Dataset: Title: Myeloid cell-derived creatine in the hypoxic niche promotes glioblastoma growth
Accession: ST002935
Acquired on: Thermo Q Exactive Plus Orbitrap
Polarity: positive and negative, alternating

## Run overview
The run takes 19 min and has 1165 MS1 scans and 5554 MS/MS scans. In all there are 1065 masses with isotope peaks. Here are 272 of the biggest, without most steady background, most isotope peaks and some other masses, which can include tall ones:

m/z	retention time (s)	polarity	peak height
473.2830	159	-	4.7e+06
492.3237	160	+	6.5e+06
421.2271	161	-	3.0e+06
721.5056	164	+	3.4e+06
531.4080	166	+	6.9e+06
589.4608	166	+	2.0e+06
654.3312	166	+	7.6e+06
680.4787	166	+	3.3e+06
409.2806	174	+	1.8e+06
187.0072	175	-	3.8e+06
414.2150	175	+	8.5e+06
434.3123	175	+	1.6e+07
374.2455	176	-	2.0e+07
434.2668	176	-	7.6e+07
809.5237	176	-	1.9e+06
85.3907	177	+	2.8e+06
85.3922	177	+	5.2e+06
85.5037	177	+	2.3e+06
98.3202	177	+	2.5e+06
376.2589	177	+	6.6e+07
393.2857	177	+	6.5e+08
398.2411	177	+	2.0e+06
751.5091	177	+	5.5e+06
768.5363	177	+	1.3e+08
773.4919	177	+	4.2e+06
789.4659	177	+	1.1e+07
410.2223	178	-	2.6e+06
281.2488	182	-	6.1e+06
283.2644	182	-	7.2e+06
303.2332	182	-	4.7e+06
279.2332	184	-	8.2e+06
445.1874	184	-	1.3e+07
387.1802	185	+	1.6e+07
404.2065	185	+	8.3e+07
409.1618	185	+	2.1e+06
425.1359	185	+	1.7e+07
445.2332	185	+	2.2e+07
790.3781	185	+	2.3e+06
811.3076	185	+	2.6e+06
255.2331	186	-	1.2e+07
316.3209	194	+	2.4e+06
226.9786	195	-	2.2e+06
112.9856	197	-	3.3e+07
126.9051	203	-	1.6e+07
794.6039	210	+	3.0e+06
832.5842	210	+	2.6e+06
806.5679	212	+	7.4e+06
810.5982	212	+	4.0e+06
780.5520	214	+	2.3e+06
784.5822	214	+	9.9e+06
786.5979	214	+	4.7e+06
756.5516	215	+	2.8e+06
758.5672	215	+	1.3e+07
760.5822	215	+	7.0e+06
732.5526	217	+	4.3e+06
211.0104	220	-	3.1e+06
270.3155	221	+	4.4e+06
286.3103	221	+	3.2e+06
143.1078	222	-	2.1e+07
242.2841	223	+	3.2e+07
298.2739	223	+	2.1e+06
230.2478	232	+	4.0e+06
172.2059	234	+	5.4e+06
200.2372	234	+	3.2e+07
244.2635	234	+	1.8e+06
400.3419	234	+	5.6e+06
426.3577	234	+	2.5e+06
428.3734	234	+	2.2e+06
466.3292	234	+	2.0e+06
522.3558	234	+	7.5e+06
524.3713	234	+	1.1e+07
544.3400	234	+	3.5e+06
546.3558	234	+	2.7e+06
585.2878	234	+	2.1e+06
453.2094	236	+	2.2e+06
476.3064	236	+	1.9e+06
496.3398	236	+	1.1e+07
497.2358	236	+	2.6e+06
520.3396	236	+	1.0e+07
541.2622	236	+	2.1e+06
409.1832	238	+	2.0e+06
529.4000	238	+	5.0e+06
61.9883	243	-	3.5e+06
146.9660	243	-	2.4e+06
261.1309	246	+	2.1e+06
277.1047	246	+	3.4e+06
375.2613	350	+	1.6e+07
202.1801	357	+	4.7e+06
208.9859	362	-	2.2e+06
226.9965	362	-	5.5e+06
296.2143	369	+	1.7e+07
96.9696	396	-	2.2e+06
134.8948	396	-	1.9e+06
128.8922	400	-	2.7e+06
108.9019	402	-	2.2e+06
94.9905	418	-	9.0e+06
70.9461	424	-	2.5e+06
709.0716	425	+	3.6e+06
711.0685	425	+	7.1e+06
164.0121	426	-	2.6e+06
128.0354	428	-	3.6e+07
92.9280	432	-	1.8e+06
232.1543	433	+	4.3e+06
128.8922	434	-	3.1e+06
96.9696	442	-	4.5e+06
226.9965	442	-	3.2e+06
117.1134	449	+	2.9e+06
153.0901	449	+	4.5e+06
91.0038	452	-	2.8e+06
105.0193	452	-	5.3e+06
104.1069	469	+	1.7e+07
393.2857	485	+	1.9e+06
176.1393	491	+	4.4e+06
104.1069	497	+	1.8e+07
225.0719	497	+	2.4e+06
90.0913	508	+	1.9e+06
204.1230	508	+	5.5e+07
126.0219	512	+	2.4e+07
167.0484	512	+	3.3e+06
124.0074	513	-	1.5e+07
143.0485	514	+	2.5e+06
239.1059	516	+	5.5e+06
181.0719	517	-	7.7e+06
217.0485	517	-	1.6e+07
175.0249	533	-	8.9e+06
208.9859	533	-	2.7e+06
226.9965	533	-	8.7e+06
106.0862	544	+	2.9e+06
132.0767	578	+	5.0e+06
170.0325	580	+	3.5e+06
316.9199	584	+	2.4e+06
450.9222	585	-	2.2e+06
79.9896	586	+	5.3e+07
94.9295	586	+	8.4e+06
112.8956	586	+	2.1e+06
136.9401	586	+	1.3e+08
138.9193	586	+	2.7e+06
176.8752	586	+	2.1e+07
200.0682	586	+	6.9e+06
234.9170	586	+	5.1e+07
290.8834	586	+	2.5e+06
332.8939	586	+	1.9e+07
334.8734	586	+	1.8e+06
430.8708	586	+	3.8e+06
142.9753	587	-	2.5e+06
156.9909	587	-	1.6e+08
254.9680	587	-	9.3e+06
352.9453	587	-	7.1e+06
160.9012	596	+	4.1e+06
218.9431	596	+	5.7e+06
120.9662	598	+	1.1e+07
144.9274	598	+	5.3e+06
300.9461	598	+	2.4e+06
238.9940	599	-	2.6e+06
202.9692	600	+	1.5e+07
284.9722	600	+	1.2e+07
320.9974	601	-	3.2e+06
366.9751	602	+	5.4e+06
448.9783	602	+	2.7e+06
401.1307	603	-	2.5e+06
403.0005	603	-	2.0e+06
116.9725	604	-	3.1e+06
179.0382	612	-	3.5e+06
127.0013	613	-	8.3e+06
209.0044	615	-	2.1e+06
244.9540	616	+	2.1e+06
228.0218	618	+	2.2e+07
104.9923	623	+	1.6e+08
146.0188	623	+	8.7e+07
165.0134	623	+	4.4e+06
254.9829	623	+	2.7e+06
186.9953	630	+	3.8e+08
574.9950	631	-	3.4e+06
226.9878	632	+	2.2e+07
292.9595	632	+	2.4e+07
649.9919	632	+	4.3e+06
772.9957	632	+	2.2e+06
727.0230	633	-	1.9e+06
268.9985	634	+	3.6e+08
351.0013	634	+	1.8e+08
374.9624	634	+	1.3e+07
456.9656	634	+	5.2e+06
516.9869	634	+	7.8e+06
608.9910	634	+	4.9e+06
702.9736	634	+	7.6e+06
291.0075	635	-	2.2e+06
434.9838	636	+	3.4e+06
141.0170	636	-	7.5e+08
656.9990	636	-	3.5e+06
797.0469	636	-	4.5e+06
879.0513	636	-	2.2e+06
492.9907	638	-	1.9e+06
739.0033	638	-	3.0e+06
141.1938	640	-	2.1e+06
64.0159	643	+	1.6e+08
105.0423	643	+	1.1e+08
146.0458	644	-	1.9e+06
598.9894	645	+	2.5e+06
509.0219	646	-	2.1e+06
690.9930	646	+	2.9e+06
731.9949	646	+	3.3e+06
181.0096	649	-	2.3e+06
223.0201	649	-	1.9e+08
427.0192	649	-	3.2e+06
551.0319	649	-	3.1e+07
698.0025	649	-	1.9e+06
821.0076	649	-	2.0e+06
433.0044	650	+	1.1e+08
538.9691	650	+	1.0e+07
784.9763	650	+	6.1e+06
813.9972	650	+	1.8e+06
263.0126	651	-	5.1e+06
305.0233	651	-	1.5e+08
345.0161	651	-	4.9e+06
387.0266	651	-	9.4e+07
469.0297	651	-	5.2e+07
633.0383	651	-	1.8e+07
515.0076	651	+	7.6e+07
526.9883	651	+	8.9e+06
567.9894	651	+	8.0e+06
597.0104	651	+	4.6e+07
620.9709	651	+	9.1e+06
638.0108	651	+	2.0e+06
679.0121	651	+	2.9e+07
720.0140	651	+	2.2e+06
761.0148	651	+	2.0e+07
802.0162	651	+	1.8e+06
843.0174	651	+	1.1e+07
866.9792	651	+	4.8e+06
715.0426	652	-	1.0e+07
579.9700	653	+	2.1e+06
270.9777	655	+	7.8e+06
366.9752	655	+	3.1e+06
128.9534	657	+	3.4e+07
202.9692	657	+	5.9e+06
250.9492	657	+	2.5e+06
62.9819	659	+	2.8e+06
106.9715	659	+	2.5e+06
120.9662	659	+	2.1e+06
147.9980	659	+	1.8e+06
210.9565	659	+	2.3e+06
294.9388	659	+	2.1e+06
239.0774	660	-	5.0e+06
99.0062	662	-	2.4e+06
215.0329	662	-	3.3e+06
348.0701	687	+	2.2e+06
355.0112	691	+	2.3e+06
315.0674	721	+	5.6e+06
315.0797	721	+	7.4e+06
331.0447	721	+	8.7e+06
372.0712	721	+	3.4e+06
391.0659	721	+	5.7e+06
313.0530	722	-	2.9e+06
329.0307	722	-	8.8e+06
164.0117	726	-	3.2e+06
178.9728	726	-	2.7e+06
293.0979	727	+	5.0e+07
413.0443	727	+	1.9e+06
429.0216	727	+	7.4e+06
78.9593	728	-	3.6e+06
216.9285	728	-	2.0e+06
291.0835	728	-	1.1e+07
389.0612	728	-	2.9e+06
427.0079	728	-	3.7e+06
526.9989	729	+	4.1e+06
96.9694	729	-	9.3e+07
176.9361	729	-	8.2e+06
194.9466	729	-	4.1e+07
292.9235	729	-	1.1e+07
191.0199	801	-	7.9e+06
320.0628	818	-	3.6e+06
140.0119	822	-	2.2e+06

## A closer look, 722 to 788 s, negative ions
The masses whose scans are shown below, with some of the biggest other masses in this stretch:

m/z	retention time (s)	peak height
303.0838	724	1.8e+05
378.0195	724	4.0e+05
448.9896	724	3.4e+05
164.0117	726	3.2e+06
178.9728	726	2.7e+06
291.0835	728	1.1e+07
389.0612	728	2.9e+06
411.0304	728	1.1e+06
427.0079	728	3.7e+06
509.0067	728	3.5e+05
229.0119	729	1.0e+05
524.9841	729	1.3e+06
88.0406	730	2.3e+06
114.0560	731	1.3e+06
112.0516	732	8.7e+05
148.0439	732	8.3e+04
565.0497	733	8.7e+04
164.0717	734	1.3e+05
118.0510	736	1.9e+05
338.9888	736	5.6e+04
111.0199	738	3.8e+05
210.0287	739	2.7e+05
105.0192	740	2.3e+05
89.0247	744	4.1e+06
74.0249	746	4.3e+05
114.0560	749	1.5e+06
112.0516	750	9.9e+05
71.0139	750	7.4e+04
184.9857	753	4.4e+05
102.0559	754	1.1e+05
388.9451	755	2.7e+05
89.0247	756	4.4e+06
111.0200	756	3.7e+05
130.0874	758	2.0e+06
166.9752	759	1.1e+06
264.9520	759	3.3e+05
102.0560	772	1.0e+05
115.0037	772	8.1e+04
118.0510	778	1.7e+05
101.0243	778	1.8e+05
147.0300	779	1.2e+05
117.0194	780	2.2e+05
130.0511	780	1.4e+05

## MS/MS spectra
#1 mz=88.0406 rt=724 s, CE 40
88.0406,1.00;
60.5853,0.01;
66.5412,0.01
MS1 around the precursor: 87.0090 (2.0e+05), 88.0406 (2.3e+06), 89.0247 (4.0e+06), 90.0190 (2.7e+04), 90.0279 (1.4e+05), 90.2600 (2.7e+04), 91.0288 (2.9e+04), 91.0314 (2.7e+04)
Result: Ion formula probably C3H6NO2-. May be an in-source fragment.

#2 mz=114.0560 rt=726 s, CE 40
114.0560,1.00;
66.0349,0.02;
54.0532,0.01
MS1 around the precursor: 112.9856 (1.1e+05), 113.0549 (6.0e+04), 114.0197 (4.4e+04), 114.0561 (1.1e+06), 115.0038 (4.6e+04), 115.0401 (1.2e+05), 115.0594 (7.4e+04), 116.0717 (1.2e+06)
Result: C5H8NO2-; most likely C5H9NO2 as [M-H]-. No structure assigned. A better scan would help confirm this. (p = 0.84).
Chance of each structure for C5H9NO2 [M-H]-: 12% N-Methyldiacetamide, CC(=O)N(C)C(C)=O; 8% 2-(prop-1-en-2-ylamino)acetic acid, C=C(C)NCC(=O)O; 3% N-hydroxy-N-prop-1-en-2-ylacetamide, C=C(C)N(O)C(C)=O; 3% N-(2-oxopropyl)acetamide, CC(=O)CNC(C)=O; 74% none of these
Peak formulas, by exact mass: 66.0349: C4H4N- (CH4O2 lost); 114.0560: C5H8NO2- (precursor)

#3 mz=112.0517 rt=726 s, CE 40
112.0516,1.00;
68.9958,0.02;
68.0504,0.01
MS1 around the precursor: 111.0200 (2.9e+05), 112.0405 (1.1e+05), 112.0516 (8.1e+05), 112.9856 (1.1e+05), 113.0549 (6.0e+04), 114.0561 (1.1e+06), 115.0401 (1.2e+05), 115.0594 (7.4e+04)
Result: C4H6N3O-; most likely C4H7N3O as [M-H]-. No structure assigned.

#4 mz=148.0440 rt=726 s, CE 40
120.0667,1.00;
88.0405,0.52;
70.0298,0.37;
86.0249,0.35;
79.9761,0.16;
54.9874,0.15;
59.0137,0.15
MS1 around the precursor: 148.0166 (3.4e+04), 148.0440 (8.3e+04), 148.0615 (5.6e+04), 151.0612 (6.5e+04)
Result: Composition C5H10NO2S-; not identified further. (p = 0.92) The spectrum may be mixed.
Peak formulas, by exact mass: 59.0137: C2H3O2- (C3H7NS lost); 70.0298: C3H4NO- (C2H6OS lost); 86.0249: C3H4NO2- (C2H6S lost); 88.0405: C3H6NO2- (C2H4S lost)

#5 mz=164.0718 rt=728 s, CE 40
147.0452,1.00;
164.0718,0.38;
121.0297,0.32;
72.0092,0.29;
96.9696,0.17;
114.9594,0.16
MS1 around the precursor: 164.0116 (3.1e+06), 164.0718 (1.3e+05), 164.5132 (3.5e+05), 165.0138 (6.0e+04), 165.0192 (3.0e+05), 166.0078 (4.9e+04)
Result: Likely Phenylalanine, NC(Cc1ccccc1)C(=O)O (C9H11NO2, [M-H]-). (p = 0.86) The spectrum may be mixed.
Chance of each structure for C9H11NO2 [M-H]-: 86% Phenylalanine, NC(Cc1ccccc1)C(=O)O; 14% none of these
Peak formulas, by exact mass: 72.0092: C2H2NO2- (C7H8 lost); 121.0297: C7H5O2- (C2H5N lost); 147.0452: C9H7O2- (NH3 lost); 164.0718: C9H10NO2- (precursor)

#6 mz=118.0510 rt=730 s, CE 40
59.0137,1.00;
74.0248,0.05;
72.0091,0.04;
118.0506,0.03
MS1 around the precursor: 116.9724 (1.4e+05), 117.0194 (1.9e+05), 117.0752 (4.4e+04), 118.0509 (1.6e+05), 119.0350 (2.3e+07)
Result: C4H8NO3-; most likely C4H9NO3 as [M-H]-. No structure assigned. (p = 0.95). Likely class: Carboxylic acids and derivatives.
Chance of each structure for C4H9NO3 [M-H]-: 44% threonine, CC(O)C(N)C(=O)O; 9% N-hydroxy-N-(2-hydroxyethyl)acetamide, CC(=O)N(O)CCO; 8% .gamma.-Amino-.beta.-hydroxybutyric acid, NCC(O)CC(=O)O; 8% N-ethoxy-N-hydroxyacetamide, CCON(O)C(C)=O; 5% N-hydroxy-N-(1-hydroxyethyl)acetamide, CC(=O)N(O)C(C)O; 26% none of these
Peak formulas, by exact mass: 59.0137: C2H3O2- (C2H5NO lost); 74.0248: C2H4NO2- (C2H4O lost); 118.0506: C4H8NO3- (precursor)

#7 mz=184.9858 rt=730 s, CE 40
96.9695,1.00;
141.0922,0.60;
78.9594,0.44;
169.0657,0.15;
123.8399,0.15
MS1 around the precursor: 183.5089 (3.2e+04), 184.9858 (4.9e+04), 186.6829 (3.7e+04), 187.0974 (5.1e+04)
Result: Composition C3H6O7P-; not identified further. (p = 1.00).
Peak formulas, by exact mass: 78.9594: O3P-; 96.9695: H2O4P- (C3H4O3 lost)

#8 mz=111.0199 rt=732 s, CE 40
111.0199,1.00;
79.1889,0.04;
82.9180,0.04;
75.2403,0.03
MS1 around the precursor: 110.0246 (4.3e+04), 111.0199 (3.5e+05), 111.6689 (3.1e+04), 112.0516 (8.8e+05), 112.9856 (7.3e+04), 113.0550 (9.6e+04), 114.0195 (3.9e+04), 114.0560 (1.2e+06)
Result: Ion formula probably C4H3N2O2-. A better scan would help confirm this.

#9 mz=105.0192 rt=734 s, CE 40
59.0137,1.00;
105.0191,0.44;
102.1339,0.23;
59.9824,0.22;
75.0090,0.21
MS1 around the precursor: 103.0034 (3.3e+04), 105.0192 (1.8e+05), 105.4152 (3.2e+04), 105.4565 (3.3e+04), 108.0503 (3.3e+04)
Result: Composition C3H5O4-; not identified further. (p = 1.00).
Peak formulas, by exact mass: 59.0137: C2H3O2- (CH2O2 lost); 75.0090: C2H3O3- (CH2O lost); 105.0191: C3H5O4- (precursor)

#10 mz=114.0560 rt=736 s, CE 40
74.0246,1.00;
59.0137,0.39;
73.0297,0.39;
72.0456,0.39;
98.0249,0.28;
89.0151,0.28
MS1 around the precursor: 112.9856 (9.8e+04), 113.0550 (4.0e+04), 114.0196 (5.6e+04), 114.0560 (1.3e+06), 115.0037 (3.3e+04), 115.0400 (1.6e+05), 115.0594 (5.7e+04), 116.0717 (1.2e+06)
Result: C5H8NO2-; most likely C5H9NO2 as [M-H]-. No structure assigned. (p = 0.90).
Chance of each structure for C5H9NO2 [M-H]-: 7% N-Methyldiacetamide, CC(=O)N(C)C(C)=O; 7% 2-(prop-1-en-2-ylamino)acetic acid, C=C(C)NCC(=O)O; 3% N-hydroxy-N-prop-1-en-2-ylacetamide, C=C(C)N(O)C(C)=O; 3% N-(2-oxopropyl)acetamide, CC(=O)CNC(C)=O; 80% none of these
Peak formulas, by exact mass: 59.0137: C2H3O2- (C3H5N lost); 72.0456: C3H6NO- (C2H2O lost); 73.0297: C3H5O2- (C2H3N lost); 74.0246: C2H4NO2- (C3H4 lost); 98.0249: C4H4NO2- (CH4 lost)

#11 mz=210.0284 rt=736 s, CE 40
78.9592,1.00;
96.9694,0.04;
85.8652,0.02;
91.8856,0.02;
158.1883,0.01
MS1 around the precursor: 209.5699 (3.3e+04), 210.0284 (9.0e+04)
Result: Tentatively Phosphocreatine, CN(CC(=O)O)C(=N)NP(=O)(O)O or a related isomer (C4H10N3O5P, [M-H]-). (p = 0.52). Likely class: Carboxylic acids and derivatives.
Chance of each structure for C4H10N3O5P [M-H]-: 41% Phosphocreatine, CN(CC(=O)O)C(=N)NP(=O)(O)O; 5% phosphono 2-[carbamimidoyl(methyl)amino]acetate, CN(CC(=O)OP(=O)(O)O)C(=N)N; 3% 3-[[amino-(phosphonoamino)methylidene]amino]propanoic acid, NC(=NCCC(=O)O)NP(=O)(O)O; 51% none of these
Peak formulas, by exact mass: 78.9592: O3P-

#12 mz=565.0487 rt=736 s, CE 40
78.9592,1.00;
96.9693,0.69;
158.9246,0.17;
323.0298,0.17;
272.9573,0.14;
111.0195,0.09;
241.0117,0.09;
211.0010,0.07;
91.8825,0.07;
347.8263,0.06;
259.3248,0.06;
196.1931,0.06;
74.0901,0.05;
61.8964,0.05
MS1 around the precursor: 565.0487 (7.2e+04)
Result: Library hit: Uridine diphosphate glucose; C15H24N2O17P2; [M-H]-; O=c1ccn(C2OC(COP(=O)(O)OP(=O)(O)OC3OC(CO)C(O)C(O)C3O)C(O)C2O)c(=O)[nH]1. A positional isomer or stereoisomer could give the same spectrum. Compound class: Nucleosides, nucleotides, and analogues / Pyrimidine nucleotides.
Peak formulas, by exact mass: 78.9592: O3P-; 96.9693: H2O4P-; 111.0195: C4H3N2O2-; 211.0010: C5H8O7P-; 241.0117: C6H10O8P-; 323.0298: C7H17O10P2-

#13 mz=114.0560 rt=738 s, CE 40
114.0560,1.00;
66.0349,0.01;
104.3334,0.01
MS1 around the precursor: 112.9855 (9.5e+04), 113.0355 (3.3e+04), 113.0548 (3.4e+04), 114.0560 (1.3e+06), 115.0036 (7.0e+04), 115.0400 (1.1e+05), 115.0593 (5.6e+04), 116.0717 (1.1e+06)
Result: C5H8NO2-; most likely C5H9NO2 as [M-H]-. No structure assigned. A better scan would help confirm this. (p = 0.84).
Chance of each structure for C5H9NO2 [M-H]-: 12% N-Methyldiacetamide, CC(=O)N(C)C(C)=O; 8% 2-(prop-1-en-2-ylamino)acetic acid, C=C(C)NCC(=O)O; 3% N-hydroxy-N-prop-1-en-2-ylacetamide, C=C(C)N(O)C(C)=O; 3% N-(2-oxopropyl)acetamide, CC(=O)CNC(C)=O; 74% none of these
Peak formulas, by exact mass: 66.0349: C4H4N- (CH4O2 lost); 114.0560: C5H8NO2- (precursor)

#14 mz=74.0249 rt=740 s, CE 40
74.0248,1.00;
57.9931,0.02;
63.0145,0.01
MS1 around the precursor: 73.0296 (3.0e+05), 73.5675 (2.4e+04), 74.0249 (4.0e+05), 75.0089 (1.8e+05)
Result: Composition C2H4NO2-; not identified further. May be an in-source fragment. (p = 0.97).
Peak formulas, by exact mass: 57.9931: CNO2- (CH4 lost); 74.0248: C2H4NO2- (precursor)

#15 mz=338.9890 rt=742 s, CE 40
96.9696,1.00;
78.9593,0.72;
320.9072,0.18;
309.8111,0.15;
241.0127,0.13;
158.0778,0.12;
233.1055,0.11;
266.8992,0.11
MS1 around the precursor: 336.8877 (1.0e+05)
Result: C6H13O12P2-; most likely C6H14O12P2 as [M-H]-. No structure assigned. (p = 0.95). Likely class: Organooxygen compounds.
Peak formulas, by exact mass: 78.9593: O3P-; 96.9696: H2O4P-

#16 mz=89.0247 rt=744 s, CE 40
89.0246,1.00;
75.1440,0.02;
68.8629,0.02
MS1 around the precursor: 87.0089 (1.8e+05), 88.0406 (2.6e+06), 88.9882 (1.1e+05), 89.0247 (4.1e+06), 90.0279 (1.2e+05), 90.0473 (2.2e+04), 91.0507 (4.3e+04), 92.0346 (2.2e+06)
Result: Composition C3H5O3-; not identified further. A better scan would help confirm this.

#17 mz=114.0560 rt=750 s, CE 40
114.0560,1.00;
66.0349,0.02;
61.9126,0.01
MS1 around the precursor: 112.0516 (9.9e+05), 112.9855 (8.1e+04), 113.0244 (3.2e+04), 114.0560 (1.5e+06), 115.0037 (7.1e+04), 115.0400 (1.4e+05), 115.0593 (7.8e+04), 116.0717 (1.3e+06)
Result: C5H8NO2-; most likely C5H9NO2 as [M-H]-. No structure assigned. A better scan would help confirm this. (p = 0.84).
Chance of each structure for C5H9NO2 [M-H]-: 12% N-Methyldiacetamide, CC(=O)N(C)C(C)=O; 8% 2-(prop-1-en-2-ylamino)acetic acid, C=C(C)NCC(=O)O; 3% N-hydroxy-N-prop-1-en-2-ylacetamide, C=C(C)N(O)C(C)=O; 3% N-(2-oxopropyl)acetamide, CC(=O)CNC(C)=O; 74% none of these
Peak formulas, by exact mass: 66.0349: C4H4N- (CH4O2 lost); 114.0560: C5H8NO2- (precursor)

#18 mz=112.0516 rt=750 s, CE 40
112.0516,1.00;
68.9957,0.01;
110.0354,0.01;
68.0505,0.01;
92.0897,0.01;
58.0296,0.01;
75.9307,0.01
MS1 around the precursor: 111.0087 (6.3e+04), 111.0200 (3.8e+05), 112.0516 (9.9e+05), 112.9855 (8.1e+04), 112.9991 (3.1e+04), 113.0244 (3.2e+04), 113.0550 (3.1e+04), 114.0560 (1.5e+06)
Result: C4H6N3O-; most likely C4H7N3O as [M-H]-. No structure assigned.

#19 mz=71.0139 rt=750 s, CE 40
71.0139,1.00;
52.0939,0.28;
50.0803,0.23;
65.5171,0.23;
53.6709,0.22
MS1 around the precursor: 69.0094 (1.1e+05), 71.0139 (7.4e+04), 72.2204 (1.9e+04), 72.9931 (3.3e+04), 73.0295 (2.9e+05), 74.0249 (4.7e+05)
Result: Composition C3H3O2-; not identified further. Another ion of the same compound would help confirm this.

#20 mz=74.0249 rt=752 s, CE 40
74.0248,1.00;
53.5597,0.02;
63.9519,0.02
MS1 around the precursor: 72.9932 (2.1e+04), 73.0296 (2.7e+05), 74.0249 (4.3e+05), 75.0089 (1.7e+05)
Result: Composition C2H4NO2-; not identified further. May be an in-source fragment.

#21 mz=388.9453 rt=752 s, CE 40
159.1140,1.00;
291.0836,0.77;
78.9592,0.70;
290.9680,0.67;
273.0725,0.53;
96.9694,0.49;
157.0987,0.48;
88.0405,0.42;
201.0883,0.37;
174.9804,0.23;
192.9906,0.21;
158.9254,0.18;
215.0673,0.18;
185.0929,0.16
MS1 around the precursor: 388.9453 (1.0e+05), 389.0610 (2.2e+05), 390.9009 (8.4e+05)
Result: Losses from the precursor: H3PO4 to 290.9680. Low-mass fragments fit 159.1140 C7H15N2O2-, 88.0405 C3H6NO2-. The spectrum may be mixed.

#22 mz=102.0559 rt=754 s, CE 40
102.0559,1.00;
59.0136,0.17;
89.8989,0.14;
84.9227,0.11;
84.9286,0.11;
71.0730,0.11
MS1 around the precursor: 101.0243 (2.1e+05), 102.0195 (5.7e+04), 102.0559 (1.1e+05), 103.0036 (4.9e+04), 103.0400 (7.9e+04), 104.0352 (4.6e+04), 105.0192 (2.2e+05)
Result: C4H8NO2-; most likely C4H9NO2 as [M-H]-. No structure assigned.

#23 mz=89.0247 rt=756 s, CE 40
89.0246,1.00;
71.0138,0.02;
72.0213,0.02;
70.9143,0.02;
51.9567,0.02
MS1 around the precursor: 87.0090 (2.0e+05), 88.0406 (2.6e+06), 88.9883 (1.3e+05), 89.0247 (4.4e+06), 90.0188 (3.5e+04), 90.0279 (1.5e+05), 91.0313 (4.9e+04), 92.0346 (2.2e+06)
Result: Ion formula probably C3H5O3-. (p = 0.52).
Chance of each structure for C3H6O3 [M-H]-: 16% Lactic acid, CC(O)C(=O)O; 84% none of these
Peak formulas, by exact mass: 71.0138: C3H3O2- (H2O lost); 89.0246: C3H5O3- (precursor)

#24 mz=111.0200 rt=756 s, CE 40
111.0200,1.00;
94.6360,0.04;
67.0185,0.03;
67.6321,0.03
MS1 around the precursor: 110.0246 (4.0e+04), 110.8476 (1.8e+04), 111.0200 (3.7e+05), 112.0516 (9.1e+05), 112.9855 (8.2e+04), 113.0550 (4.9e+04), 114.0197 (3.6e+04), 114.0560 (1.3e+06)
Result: Composition C4H3N2O2-; not identified further. A better scan would help confirm this.

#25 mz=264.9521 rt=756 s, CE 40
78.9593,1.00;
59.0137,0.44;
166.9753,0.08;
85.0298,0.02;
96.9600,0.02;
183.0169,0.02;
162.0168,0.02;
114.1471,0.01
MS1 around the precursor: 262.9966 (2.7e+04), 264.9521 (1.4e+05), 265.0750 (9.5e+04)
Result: Ranked ion formulas (unconfirmed): C3H7O10P2-, score 0.88. Top candidate: [M-H]- of C3H8O10P2. Under C3H7O10P2-: assigned ions: 166.9753 C3H4O6P-, 78.9593 O3P-, 59.0137 C2H3O2-.

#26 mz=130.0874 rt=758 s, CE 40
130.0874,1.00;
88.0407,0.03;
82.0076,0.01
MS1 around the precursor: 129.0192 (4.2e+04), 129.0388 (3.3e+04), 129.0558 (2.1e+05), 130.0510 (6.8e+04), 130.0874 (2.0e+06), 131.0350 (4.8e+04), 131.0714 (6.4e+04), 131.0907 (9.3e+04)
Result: Composition C6H12NO2-; not identified further. A better scan would help confirm this. (p = 0.96).
Peak formulas, by exact mass: 88.0407: C3H6NO2- (C3H6 lost); 130.0874: C6H12NO2- (precursor)

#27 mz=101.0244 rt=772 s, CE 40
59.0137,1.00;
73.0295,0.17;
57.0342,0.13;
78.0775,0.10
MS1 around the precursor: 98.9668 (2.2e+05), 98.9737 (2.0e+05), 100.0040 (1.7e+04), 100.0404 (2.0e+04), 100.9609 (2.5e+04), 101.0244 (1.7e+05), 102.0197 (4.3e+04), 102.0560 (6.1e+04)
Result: Composition C4H5O3-; not identified further. (p = 1.00).
Peak formulas, by exact mass: 57.0342: C3H5O- (CO2 lost); 59.0137: C2H3O2- (C2H2O lost); 73.0295: C3H5O2- (CO lost)

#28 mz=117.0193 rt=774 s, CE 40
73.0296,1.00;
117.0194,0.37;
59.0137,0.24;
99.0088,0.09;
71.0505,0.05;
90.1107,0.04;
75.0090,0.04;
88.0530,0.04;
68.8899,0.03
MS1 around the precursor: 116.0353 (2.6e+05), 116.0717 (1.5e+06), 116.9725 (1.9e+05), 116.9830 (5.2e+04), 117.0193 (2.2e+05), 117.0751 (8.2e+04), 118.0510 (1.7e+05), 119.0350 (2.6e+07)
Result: Composition C4H5O4-; not identified further. (p = 1.00).
Peak formulas, by exact mass: 59.0137: C2H3O2- (C2H2O2 lost); 73.0296: C3H5O2- (CO2 lost); 75.0090: C2H3O3- (C2H2O lost); 99.0088: C4H3O3- (H2O lost); 117.0194: C4H5O4- (precursor)

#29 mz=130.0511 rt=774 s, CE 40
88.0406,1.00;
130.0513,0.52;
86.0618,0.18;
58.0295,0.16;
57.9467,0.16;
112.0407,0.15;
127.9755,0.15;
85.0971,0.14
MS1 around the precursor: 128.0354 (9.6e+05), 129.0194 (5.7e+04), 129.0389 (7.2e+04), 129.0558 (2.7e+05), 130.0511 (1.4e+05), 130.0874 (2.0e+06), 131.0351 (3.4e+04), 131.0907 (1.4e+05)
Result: C5H8NO3-; most likely C5H9NO3 as [M-H]-. No structure assigned. (p = 0.95). Likely class: Carboxylic acids and derivatives.
Chance of each structure for C5H9NO3 [M-H]-: 24% N-acetylalanine, CC(=O)NC(C)C(=O)O; 17% N-Acetyl-beta-alanine, CC(=O)NCCC(=O)O; 59% none of these
Peak formulas, by exact mass: 58.0295: C2H4NO- (C3H4O2 lost); 86.0618: C4H8NO- (CO2 lost); 88.0406: C3H6NO2- (C2H2O lost); 112.0407: C5H6NO2- (H2O lost); 130.0513: C5H8NO3- (precursor)

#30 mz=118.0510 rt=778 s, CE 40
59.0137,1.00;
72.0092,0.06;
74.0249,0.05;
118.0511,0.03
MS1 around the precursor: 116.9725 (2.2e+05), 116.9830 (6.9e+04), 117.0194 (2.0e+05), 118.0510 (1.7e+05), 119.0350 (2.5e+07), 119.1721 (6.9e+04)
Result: C4H8NO3-; most likely C4H9NO3 as [M-H]-. No structure assigned. (p = 0.95). Likely class: Carboxylic acids and derivatives.
Chance of each structure for C4H9NO3 [M-H]-: 44% threonine, CC(O)C(N)C(=O)O; 9% N-hydroxy-N-(2-hydroxyethyl)acetamide, CC(=O)N(O)CCO; 8% .gamma.-Amino-.beta.-hydroxybutyric acid, NCC(O)CC(=O)O; 8% N-ethoxy-N-hydroxyacetamide, CCON(O)C(C)=O; 5% N-hydroxy-N-(1-hydroxyethyl)acetamide, CC(=O)N(O)C(C)O; 26% none of these
Peak formulas, by exact mass: 59.0137: C2H3O2- (C2H5NO lost); 72.0092: C2H2NO2- (C2H6O lost); 74.0249: C2H4NO2- (C2H4O lost); 118.0511: C4H8NO3- (precursor)

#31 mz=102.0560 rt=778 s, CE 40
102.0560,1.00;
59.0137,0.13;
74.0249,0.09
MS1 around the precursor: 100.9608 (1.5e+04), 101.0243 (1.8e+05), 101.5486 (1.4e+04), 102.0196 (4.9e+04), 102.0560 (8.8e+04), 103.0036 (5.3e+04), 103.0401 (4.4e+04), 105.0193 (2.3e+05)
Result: C4H8NO2-; most likely C4H9NO2 as [M-H]-. No structure assigned. (p = 0.97).
Peak formulas, by exact mass: 59.0137: C2H3O2- (C2H5N lost); 74.0249: C2H4NO2- (C2H4 lost); 102.0560: C4H8NO2- (precursor)

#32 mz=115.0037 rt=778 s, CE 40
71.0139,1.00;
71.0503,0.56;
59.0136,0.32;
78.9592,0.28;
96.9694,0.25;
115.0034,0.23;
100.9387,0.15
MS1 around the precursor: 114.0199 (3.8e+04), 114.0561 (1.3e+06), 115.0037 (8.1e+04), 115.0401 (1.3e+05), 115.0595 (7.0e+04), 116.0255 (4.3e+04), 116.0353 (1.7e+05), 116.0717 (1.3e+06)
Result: C4H3O4-; most likely C4H4O4 as [M-H]-. No structure assigned. (p = 0.97).
Chance of each structure for C4H4O4 [M-H]-: 8% Fumaric acid, O=C(O)C=CC(=O)O; 5% 2-methylidenepropanedioic acid, C=C(C(=O)O)C(=O)O; 3% Formylpyruvate, O=CCC(=O)C(=O)O; 84% none of these
Peak formulas, by exact mass: 59.0136: C2H3O2- (C2O2 lost); 71.0139: C3H3O2- (CO2 lost); 115.0034: C4H3O4- (precursor)

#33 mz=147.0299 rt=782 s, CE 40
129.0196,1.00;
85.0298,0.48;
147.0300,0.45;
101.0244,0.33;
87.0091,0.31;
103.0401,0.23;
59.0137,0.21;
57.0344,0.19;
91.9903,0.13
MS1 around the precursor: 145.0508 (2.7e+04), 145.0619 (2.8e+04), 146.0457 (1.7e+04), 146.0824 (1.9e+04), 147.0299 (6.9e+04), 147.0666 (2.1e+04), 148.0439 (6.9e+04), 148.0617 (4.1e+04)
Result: Composition C5H7O5-; not identified further. (p = 1.00). Likely class: Fatty Acyls.
Peak formulas, by exact mass: 57.0344: C3H5O- (C2H2O4 lost); 59.0137: C2H3O2- (C3H4O3 lost); 85.0298: C4H5O2- (CH2O3 lost); 87.0091: C3H3O3- (C2H4O2 lost); 101.0244: C4H5O3- (CH2O2 lost); 103.0401: C4H7O3- (CO2 lost); 129.0196: C5H5O4- (H2O lost); 147.0300: C5H7O5- (precursor)

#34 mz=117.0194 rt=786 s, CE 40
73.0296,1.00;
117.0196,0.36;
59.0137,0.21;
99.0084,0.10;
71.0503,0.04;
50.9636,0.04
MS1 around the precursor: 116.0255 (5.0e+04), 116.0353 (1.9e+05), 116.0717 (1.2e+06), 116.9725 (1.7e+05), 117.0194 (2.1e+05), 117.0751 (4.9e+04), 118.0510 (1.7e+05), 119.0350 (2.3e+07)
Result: Composition C4H5O4-; not identified further. (p = 1.00).
Peak formulas, by exact mass: 59.0137: C2H3O2- (C2H2O2 lost); 73.0296: C3H5O2- (CO2 lost); 99.0084: C4H3O3- (H2O lost); 117.0196: C4H5O4- (precursor)

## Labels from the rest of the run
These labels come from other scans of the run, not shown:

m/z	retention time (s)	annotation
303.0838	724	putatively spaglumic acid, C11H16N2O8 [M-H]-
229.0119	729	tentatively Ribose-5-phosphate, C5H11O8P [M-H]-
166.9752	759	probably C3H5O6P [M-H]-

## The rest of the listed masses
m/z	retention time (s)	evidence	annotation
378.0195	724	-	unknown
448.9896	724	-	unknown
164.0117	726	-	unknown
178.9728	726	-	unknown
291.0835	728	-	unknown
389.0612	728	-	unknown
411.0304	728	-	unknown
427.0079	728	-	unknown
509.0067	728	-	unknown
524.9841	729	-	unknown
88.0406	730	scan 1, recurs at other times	tentatively C3H6NO2- (perhaps background, or a peak's tail)
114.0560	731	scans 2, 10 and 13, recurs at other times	probably C5H9NO2 [M-H]- (perhaps background, or a peak's tail)
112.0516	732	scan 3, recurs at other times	probably C4H7N3O [M-H]- (perhaps background, or a peak's tail)
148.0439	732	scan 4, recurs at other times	C5H10NO2S- (the spectrum may be mixed) (perhaps background, or a peak's tail)
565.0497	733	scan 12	putatively Uridine diphosphate glucose or an isomer, C15H24N2O17P2 [M-H]-
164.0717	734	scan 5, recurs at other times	likely Phenylalanine, C9H11NO2 [M-H]- (the spectrum may be mixed) (perhaps background, or a peak's tail)
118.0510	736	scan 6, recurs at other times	probably C4H9NO3 [M-H]- (perhaps background, or a peak's tail)
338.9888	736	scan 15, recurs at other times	probably C6H14O12P2 [M-H]- (perhaps background, or a peak's tail)
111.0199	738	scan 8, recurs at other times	tentatively C4H3N2O2- (perhaps background, or a peak's tail)
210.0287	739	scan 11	tentatively Phosphocreatine or an isomer, C4H10N3O5P [M-H]-
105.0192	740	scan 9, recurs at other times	C3H5O4- (perhaps background, or a peak's tail)
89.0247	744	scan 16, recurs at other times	probably C3H5O3- (perhaps background, or a peak's tail)
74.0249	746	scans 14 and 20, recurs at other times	probably C2H4NO2- (perhaps background, or a peak's tail)
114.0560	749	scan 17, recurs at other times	probably C5H9NO2 [M-H]- (perhaps background, or a peak's tail)
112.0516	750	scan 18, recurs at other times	probably C4H7N3O [M-H]- (perhaps background, or a peak's tail)
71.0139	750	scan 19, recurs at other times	probably C3H3O2- (perhaps background, or a peak's tail)
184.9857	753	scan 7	C3H6O7P-
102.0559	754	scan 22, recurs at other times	probably C4H9NO2 [M-H]- (perhaps background, or a peak's tail)
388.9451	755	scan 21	unknown
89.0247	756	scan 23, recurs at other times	tentatively C3H5O3- (perhaps background, or a peak's tail)
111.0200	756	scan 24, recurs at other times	probably C4H3N2O2- (perhaps background, or a peak's tail)
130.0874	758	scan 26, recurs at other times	probably C6H12NO2- (perhaps background, or a peak's tail)
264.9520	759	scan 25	unknown
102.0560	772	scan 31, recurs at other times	probably C4H9NO2 [M-H]- (perhaps background, or a peak's tail)
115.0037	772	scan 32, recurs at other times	probably C4H4O4 [M-H]- (perhaps background, or a peak's tail)
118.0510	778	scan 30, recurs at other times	probably C4H9NO3 [M-H]- (perhaps background, or a peak's tail)
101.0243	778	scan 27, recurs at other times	C4H5O3- (perhaps background, or a peak's tail)
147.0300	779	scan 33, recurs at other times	C5H7O5- (perhaps background, or a peak's tail)
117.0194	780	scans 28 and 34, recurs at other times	C4H5O4- (perhaps background, or a peak's tail)
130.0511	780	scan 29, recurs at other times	probably C5H9NO3 [M-H]- (perhaps background, or a peak's tail)